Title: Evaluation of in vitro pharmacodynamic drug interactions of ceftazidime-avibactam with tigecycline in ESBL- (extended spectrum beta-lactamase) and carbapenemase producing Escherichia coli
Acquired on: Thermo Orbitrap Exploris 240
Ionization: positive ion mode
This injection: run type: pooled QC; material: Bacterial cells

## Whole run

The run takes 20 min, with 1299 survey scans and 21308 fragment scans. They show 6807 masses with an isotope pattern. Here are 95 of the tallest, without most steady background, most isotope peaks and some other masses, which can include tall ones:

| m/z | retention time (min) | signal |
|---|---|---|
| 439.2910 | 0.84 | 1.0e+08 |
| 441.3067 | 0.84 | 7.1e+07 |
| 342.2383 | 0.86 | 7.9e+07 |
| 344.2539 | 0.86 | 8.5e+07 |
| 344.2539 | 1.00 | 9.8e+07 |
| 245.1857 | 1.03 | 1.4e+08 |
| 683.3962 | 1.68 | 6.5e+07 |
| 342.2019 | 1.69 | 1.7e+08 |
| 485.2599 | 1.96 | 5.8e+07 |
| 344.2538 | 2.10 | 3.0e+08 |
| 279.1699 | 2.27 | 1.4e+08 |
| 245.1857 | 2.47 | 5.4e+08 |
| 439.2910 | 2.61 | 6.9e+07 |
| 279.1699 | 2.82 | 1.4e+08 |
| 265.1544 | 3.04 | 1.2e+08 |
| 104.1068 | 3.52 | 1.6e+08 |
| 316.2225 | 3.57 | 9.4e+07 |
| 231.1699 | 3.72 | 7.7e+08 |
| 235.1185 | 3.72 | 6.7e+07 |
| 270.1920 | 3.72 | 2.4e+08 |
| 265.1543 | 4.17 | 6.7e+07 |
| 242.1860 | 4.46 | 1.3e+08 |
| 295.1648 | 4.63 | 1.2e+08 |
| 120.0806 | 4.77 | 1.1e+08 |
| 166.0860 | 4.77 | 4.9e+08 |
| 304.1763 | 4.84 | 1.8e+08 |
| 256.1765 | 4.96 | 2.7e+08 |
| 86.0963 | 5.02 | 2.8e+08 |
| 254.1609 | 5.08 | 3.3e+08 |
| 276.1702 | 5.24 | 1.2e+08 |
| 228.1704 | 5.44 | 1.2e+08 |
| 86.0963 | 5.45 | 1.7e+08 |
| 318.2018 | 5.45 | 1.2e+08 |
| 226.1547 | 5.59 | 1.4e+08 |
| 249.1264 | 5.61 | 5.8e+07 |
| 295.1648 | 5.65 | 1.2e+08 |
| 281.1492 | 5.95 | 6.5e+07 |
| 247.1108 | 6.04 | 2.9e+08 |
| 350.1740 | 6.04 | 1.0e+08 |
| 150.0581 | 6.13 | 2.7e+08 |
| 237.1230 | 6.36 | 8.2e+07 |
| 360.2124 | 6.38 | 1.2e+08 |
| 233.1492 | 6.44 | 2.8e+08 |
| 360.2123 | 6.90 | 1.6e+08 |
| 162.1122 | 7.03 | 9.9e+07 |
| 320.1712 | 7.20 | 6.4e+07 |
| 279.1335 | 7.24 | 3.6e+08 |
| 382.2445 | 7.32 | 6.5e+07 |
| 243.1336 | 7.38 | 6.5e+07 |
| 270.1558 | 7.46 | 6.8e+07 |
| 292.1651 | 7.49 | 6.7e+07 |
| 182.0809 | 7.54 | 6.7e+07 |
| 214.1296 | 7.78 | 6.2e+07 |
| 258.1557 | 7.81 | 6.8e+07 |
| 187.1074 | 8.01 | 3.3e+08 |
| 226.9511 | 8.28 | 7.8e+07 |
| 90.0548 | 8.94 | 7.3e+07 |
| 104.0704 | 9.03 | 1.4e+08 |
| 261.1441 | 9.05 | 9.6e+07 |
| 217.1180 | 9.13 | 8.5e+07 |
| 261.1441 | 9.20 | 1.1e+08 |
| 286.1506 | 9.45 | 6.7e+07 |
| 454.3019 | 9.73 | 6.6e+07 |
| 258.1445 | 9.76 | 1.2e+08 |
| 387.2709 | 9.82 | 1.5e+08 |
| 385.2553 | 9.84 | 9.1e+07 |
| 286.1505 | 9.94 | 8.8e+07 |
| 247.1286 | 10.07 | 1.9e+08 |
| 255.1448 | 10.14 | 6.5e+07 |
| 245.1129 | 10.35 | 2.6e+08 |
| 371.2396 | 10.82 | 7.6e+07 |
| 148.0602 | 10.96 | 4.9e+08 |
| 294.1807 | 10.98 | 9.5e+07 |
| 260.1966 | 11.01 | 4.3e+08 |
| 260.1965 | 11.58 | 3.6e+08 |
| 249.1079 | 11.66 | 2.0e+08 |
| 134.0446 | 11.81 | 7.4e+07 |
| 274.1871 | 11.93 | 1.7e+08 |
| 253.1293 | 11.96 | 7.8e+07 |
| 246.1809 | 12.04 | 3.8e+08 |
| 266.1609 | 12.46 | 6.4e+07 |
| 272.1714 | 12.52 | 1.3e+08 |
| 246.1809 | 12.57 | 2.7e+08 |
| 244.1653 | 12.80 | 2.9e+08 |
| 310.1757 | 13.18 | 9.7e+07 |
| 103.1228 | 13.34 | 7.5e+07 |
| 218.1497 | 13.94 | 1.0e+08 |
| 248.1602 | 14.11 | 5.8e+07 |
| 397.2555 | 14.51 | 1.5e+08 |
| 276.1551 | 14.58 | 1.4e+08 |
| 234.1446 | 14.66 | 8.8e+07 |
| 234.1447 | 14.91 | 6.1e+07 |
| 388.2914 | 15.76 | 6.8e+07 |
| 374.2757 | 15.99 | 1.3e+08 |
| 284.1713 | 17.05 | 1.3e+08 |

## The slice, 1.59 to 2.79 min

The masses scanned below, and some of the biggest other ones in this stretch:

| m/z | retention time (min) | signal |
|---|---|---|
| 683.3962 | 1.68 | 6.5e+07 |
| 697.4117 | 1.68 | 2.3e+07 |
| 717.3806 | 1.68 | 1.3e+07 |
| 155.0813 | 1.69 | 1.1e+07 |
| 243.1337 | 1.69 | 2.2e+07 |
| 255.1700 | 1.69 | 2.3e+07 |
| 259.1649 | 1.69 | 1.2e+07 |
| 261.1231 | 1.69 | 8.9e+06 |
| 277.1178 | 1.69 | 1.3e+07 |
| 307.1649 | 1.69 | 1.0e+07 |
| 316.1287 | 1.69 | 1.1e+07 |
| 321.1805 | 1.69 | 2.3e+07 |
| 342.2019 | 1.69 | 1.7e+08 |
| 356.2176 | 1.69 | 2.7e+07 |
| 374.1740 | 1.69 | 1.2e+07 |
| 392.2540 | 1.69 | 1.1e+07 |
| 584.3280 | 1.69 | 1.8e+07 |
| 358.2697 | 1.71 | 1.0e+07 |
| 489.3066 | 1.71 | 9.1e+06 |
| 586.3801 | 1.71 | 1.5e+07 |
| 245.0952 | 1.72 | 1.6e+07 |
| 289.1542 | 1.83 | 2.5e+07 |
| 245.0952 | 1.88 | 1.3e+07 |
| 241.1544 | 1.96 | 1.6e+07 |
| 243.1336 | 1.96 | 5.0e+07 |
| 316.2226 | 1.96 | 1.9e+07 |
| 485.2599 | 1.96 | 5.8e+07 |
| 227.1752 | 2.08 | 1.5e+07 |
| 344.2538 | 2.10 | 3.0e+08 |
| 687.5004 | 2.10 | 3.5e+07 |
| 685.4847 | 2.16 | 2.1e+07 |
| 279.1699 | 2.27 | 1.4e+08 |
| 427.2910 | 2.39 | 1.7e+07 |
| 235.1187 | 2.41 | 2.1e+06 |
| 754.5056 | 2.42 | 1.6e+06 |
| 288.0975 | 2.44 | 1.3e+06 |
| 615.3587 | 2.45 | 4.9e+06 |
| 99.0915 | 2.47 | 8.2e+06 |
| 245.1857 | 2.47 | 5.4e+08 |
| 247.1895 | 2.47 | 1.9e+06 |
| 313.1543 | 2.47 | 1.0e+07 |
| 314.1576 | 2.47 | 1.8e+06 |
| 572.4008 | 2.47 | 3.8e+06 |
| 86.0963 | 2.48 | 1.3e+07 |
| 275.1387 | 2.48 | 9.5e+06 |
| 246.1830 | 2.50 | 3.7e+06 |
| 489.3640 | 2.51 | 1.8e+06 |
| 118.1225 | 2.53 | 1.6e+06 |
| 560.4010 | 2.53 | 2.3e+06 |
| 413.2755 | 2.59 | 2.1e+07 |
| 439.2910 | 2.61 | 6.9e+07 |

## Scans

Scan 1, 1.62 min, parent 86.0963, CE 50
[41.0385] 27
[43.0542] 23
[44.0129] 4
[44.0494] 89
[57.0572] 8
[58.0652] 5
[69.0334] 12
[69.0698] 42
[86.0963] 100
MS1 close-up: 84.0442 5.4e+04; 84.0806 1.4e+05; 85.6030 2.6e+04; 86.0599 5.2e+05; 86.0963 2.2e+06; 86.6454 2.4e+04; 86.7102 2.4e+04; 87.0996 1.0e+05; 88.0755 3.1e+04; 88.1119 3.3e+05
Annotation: Ion formula C5H12N+; adduct and structure open. Possibly formed in the source.
Annotated peaks: 41.0385 C3H5+ (loss of C2H7N) | 43.0542 C3H7+ (loss of C2H5N) | 44.0494 C2H6N+ (loss of C3H6) | 58.0652 C3H8N+ (loss of C2H4) | 69.0698 C5H9+ (loss of NH3) | 86.0963 C5H12N+ precursor

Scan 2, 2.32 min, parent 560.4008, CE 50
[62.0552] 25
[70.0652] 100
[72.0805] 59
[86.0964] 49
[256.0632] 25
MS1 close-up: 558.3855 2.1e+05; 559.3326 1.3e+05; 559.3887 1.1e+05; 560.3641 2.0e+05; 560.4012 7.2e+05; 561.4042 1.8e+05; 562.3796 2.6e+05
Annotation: Small ions: 86.0964 C5H12N+, 72.0805 C4H10N+, 70.0652 C4H8N+. Possible markers: 86.0964 (leucine or isoleucine immonium), 70.0652 (proline immonium).

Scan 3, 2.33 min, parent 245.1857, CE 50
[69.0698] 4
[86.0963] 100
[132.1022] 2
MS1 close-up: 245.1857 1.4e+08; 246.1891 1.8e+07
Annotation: Ion C12H25N2O3+, likely [M+H]+ of C12H24N2O3; structure open. Class: Carboxylic acids and derivatives.
Annotated peaks: 86.0963 C5H12N+ (loss of C7H13NO3)
Ranked candidates for C12H24N2O3 [M+H]+: Isoleucylisoleucine, CCC(C)C(N)C(=O)NC(C(=O)O)C(C)CC (6%) | Leucylleucine, CC(C)CC(N)C(=O)NC(CC(C)C)C(=O)O (5%) | H-Leu-Ile-OH, CCC(C)C(NC(=O)C(N)CC(C)C)C(=O)O (5%) | H-Ile-Leu-OH, CCC(C)C(N)C(=O)NC(CC(C)C)C(=O)O (4%) | something else (80%)

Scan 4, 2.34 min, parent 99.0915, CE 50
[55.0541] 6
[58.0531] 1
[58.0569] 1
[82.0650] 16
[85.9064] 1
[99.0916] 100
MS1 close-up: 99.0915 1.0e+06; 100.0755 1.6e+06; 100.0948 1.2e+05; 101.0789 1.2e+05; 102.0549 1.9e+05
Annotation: Ion C5H11N2+, likely [M+H]+ of C5H10N2; structure open. Class: Organonitrogen compounds.
Annotated peaks: 55.0541 C4H7+ (loss of CH4N2) | 82.0650 C5H8N+ (loss of NH3) | 99.0916 C5H11N2+ precursor
Ranked candidates for C5H10N2 [M+H]+: 3-methylbut-2-enimidamide, CC(C)=CC(=N)N (15%) | piperidin-2-imine, [H]N=C1CCCCN1 (10%) | pent-3-enimidamide, CC=CCC(=N)N (7%) | something else (68%)

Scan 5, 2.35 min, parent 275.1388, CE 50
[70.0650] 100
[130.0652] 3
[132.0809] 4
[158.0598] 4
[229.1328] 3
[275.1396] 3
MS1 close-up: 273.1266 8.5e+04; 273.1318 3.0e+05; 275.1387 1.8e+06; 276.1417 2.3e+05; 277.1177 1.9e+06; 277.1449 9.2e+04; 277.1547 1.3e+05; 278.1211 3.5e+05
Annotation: Ion C15H19N2O3+, likely [M+H]+ of C15H18N2O3; structure open.
Annotated peaks: 70.0650 C4H8N+ | 132.0809 C9H10N+ (loss of C6H9NO3) | 275.1396 C15H19N2O3+ precursor

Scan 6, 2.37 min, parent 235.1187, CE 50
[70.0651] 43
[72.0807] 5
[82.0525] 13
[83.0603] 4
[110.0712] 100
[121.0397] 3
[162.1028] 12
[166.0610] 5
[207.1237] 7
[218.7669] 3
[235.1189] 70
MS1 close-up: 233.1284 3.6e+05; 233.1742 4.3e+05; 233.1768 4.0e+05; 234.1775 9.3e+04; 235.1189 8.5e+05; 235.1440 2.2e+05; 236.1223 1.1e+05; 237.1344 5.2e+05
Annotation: [M+H]+, C11H14N4O2, O=C1NC(Cc2cnc[nH]2)C(=O)N2CCCC12, Cyclo(his-pro) [level 2]. Compound class: Organic acids and derivatives / Carboxylic acids and derivatives.
Annotated peaks: 70.0651 C4H8N+ (loss of C7H7N3O2) | 83.0603 C4H7N2+ (loss of C7H8N2O2) | 110.0712 C5H8N3+ (loss of C6H7NO2) | 121.0397 C6H5N2O+ (loss of C5H10N2O) | 162.1028 C9H12N3+ (loss of C2H3NO2) | 166.0610 C7H8N3O2+ (loss of C4H7N) | 207.1237 C10H15N4O+ (loss of CO) | 235.1189 C11H15N4O2+ precursor

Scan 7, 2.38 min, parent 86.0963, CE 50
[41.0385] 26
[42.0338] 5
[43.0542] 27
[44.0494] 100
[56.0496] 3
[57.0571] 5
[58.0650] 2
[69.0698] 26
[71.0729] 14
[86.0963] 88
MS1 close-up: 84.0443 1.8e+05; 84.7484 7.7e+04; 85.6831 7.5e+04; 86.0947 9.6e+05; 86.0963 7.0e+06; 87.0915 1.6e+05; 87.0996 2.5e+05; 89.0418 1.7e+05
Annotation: Ion formula C5H12N+; adduct and structure open. Possibly formed in the source.
Annotated peaks: 41.0385 C3H5+ (loss of C2H7N) | 42.0338 C2H4N+ (loss of C3H8) | 43.0542 C3H7+ (loss of C2H5N) | 44.0494 C2H6N+ (loss of C3H6) | 69.0698 C5H9+ (loss of NH3) | 86.0963 C5H12N+ precursor

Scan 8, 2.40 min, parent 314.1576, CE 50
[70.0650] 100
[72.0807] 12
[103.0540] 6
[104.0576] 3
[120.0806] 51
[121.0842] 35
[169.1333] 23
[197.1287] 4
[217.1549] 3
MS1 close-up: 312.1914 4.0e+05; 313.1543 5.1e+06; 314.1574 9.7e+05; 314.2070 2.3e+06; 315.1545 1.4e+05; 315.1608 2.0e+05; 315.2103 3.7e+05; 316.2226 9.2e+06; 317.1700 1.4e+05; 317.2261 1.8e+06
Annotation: [M+H]+ of C18H20N2O3; a weak lead is Phe-Phe, NC(Cc1ccccc1)C(=O)NC(Cc1ccccc1)C(=O)O or something close to it. The selected precursor is its M+1 isotope peak. The spectrum may be mixed.

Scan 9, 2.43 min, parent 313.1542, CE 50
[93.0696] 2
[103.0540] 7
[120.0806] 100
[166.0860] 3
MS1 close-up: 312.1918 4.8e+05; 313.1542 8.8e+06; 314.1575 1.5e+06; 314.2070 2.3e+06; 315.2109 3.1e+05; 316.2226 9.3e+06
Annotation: Likely Phe-Phe, NC(Cc1ccccc1)C(=O)NC(Cc1ccccc1)C(=O)O or a close isomer (C18H20N2O3, [M+H]+). Class: Carboxylic acids and derivatives.
Annotated peaks: 103.0540 C8H7+ | 120.0806 C8H10N+ (loss of C10H11NO3)

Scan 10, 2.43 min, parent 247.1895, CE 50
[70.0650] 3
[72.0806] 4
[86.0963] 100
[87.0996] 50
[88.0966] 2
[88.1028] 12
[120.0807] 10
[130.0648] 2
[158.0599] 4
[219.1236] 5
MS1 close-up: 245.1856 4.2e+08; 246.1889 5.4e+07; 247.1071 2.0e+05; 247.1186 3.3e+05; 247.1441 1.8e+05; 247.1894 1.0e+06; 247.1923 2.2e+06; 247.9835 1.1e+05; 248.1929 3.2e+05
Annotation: Small ions: 86.0963 C5H12N+. Possible markers: 86.0963 (leucine or isoleucine immonium).

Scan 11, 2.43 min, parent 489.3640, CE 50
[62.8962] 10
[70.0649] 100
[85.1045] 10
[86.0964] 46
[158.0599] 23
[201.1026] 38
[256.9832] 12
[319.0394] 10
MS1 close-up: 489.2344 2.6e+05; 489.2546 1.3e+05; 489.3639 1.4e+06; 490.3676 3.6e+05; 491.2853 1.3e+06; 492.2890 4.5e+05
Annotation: Appears at about the same time as scan 3, and the two masses fit one molecule, C12H24N2O3, as [M+H]+ there and [2M+H]+ here. The ion is then C24H49N4O6+.
Annotated peaks: 70.0649 C4H8N+ | 86.0964 C5H12N+ | 158.0599 C10H8NO+ | 201.1026 C12H13N2O+

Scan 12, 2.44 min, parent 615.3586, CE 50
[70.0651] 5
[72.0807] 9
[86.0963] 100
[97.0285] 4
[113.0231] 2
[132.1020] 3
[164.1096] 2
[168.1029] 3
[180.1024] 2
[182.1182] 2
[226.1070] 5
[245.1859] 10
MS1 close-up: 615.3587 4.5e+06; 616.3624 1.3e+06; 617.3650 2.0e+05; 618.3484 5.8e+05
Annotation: Small ions: 86.0963 C5H12N+, 72.0807 C4H10N+. Possible markers: 86.0963 (leucine or isoleucine immonium).

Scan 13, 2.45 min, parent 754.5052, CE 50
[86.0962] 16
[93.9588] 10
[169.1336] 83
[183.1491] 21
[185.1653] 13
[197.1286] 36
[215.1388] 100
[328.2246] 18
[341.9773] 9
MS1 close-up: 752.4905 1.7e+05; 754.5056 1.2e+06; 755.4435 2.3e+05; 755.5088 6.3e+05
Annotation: Best ion formula, uncertain: C37H68N7O9+.
Annotated peaks: 86.0962 C5H12N+ | 169.1336 C9H17N2O+ | 183.1491 C10H19N2O+ | 185.1653 C10H21N2O+ | 197.1286 C10H17N2O2+ | 215.1388 C10H19N2O3+ | 328.2246 C17H26N7+

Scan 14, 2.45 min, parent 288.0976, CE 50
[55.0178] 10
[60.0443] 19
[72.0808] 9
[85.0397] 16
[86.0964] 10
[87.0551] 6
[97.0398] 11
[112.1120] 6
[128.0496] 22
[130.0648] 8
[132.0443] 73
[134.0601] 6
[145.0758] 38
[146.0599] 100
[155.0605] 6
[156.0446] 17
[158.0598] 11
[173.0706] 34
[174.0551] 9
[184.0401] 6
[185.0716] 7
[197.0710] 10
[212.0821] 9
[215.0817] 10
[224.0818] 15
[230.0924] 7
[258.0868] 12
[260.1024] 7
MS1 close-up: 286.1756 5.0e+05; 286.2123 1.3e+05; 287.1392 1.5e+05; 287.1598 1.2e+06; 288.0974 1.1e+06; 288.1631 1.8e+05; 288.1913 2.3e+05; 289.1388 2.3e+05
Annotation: Ion C14H14N3O4+, likely [M+H]+ of C14H13N3O4; structure open.
Annotated peaks: 55.0178 C3H3O+ | 60.0443 C2H6NO+ | 85.0397 C3H5N2O+ | 87.0551 C3H7N2O+ | 97.0398 C4H5N2O+ (loss of C10H9NO3) | 128.0496 C9H6N+ (loss of C5H8N2O4) | 130.0648 C9H8N+ (loss of C5H6N2O4) | 132.0443 C8H6NO+ (loss of C6H8N2O3) | 134.0601 C8H8NO+ (loss of C6H6N2O3) | 145.0758 C9H9N2+ (loss of C5H5NO4) | 146.0599 C9H8NO+ (loss of C5H6N2O3) | 155.0605 C10H7N2+ (loss of C4H7NO4) | 156.0446 C10H6NO+ (loss of C4H8N2O3) | 158.0598 C10H8NO+ (loss of C4H6N2O3) | 173.0706 C10H9N2O+ (loss of C4H5NO3) | 174.0551 C10H8NO2+ (loss of C4H6N2O2) | 184.0401 C11H6NO2+ (loss of C3H8N2O2) | 185.0716 C11H9N2O+ (loss of C3H5NO3) | 197.0710 C12H9N2O+ (loss of C2H5NO3) | 212.0821 C12H10N3O+ (loss of C2H4O3) | 215.0817 C12H11N2O2+ (loss of C2H3NO2) | 224.0818 C13H10N3O+ (loss of CH2O2 + H2O) | 230.0924 C12H12N3O2+ (loss of C2H2O2) | 258.0868 C13H12N3O3+ (loss of CH2O) | 260.1024 C13H14N3O3+ (loss of CO)

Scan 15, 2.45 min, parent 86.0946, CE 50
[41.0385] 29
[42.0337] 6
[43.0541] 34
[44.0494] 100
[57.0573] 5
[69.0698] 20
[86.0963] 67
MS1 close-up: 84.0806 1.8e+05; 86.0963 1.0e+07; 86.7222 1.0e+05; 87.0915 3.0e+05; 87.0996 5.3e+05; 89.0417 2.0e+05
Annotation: Ion C5H12N+, likely [M+H]+ of C5H11N; structure open.
Annotated peaks: 41.0385 C3H5+ (loss of C2H7N) | 42.0337 C2H4N+ (loss of C3H8) | 43.0541 C3H7+ (loss of C2H5N) | 44.0494 C2H6N+ (loss of C3H6) | 69.0698 C5H9+ (loss of NH3) | 86.0963 C5H12N+ precursor
Ranked candidates for C5H11N [M+H]+: Piperidine, C1CCNCC1 (11%) | something else (89%)

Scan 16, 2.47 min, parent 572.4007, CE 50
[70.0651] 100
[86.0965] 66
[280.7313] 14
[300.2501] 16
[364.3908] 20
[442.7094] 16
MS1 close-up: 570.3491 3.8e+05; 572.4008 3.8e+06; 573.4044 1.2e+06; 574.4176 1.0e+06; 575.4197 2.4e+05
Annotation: Best ion formula, uncertain: C28H54N5O7+. This scan alone may not settle the call.
Annotated peaks: 70.0651 C4H8N+ | 86.0965 C5H12N+

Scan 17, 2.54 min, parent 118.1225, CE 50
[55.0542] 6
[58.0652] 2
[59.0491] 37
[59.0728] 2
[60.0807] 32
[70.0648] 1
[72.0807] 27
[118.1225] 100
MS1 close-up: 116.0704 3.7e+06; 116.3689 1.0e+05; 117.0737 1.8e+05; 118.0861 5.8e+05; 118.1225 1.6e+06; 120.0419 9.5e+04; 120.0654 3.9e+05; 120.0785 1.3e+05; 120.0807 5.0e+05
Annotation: Ion C6H16NO+, likely [M]+ of C6H16NO; structure open. Class: Organonitrogen compounds.
Annotated peaks: 55.0542 C4H7+ | 58.0652 C3H8N+ (loss of C3H8O) | 59.0491 C3H7O+ (loss of C3H9N) | 60.0807 C3H10N+ (loss of C3H6O) | 72.0807 C4H10N+ (loss of C2H6O) | 118.1225 C6H16NO+ precursor
Ranked candidates for C6H16NO [M]+: 2-methylcholine, CC(O)C[N+](C)(C)C (44%) | 3-hydroxypropyl(trimethyl)azanium, C[N+](C)(C)CCCO (26%) | something else (30%)

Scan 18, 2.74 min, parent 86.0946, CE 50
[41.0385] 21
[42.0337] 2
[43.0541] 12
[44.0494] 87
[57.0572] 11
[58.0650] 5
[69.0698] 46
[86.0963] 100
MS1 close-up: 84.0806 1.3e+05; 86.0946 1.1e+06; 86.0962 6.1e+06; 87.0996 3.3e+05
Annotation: Ion C5H12N+, likely [M+H]+ of C5H11N; structure open.
Annotated peaks: 41.0385 C3H5+ (loss of C2H7N) | 43.0541 C3H7+ (loss of C2H5N) | 44.0494 C2H6N+ (loss of C3H6) | 58.0650 C3H8N+ (loss of C2H4) | 69.0698 C5H9+ (loss of NH3) | 86.0963 C5H12N+ precursor
Ranked candidates for C5H11N [M+H]+: Piperidine, C1CCNCC1 (11%) | something else (89%)

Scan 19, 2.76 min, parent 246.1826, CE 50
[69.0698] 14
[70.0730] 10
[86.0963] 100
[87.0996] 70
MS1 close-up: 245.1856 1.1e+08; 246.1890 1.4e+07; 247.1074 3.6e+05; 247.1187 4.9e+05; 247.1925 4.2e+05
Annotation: Small ions: 86.0963 C5H12N+, 69.0698 C5H9+. Possible markers: 86.0963 (leucine or isoleucine immonium). The spectrum may be mixed.

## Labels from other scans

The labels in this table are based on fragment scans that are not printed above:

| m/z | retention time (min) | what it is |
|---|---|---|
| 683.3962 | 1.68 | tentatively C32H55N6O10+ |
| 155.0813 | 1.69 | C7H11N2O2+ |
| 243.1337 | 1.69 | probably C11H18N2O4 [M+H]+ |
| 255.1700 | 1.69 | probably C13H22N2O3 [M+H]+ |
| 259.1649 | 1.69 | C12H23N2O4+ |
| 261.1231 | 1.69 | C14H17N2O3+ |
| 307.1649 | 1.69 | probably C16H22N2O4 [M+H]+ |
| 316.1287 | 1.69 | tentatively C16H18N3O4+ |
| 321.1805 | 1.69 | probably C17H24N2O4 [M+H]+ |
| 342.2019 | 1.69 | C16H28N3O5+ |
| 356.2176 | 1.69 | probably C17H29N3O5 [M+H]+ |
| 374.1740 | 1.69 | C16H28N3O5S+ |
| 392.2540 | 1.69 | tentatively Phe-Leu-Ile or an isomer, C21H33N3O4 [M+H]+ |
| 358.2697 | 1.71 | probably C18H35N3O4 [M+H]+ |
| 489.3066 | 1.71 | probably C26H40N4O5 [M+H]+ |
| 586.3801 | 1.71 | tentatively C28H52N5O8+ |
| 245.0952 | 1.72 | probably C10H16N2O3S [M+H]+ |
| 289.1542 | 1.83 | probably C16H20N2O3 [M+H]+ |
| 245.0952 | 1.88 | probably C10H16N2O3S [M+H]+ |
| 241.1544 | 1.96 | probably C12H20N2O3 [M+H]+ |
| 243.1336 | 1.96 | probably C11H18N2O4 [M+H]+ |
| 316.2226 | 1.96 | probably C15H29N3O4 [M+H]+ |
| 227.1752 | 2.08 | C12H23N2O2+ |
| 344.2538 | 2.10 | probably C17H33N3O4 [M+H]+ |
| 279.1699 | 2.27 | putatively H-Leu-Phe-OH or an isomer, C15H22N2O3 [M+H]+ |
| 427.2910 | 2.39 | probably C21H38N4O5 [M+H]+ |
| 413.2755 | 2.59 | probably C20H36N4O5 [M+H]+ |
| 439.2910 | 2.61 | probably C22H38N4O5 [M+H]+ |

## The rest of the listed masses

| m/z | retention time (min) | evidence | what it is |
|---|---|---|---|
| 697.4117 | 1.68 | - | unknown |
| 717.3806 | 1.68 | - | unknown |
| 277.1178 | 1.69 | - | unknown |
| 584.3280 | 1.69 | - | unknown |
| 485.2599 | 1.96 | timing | probably [2M+H]+ of the molecule that gives 243.1336 (C11H18N2O4) |
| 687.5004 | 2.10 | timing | probably [2M+H]+ of the molecule that gives 344.2538 (C17H33N3O4) |
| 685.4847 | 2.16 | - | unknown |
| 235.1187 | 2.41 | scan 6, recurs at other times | putatively Cyclo(his-pro), C11H14N4O2 [M+H]+ (perhaps background, or a peak's tail) |
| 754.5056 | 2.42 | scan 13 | tentatively C37H68N7O9+ |
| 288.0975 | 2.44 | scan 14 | probably C14H13N3O4 [M+H]+ |
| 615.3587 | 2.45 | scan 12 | unknown |
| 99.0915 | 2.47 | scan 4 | probably C5H10N2 [M+H]+ |
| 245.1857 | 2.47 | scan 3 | probably C12H24N2O3 [M+H]+ |
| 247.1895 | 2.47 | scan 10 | unknown |
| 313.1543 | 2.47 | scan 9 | likely Phe-Phe or an isomer, C18H20N2O3 [M+H]+ |
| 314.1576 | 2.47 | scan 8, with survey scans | probably an isotope peak of 313.1543 |
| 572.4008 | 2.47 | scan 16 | tentatively C28H54N5O7+ |
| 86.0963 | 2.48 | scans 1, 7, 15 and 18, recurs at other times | probably C5H11N [M+H]+ (perhaps background, or a peak's tail) |
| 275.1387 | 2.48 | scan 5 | probably C15H18N2O3 [M+H]+ |
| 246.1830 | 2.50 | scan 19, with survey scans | probably an isotope peak of 245.1857 |
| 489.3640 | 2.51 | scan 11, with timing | probably [2M+H]+ of the molecule that gives 245.1857 (C12H24N2O3) |
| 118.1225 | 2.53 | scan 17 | probably C6H16NO [M]+ |
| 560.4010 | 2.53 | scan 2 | unknown |

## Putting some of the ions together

- At 1.96 min, 2 masses probably come from one molecule, C11H18N2O4: 243.1336 [M+H]+ and 485.2599 [2M+H]+.
- At 2.10 min, 2 masses probably come from one molecule, C17H33N3O4: 344.2538 [M+H]+ and 687.5004 [2M+H]+.
- At 2.47 min, 2 masses probably come from one molecule, C12H24N2O3: 245.1857 [M+H]+ and 489.3640 [2M+H]+.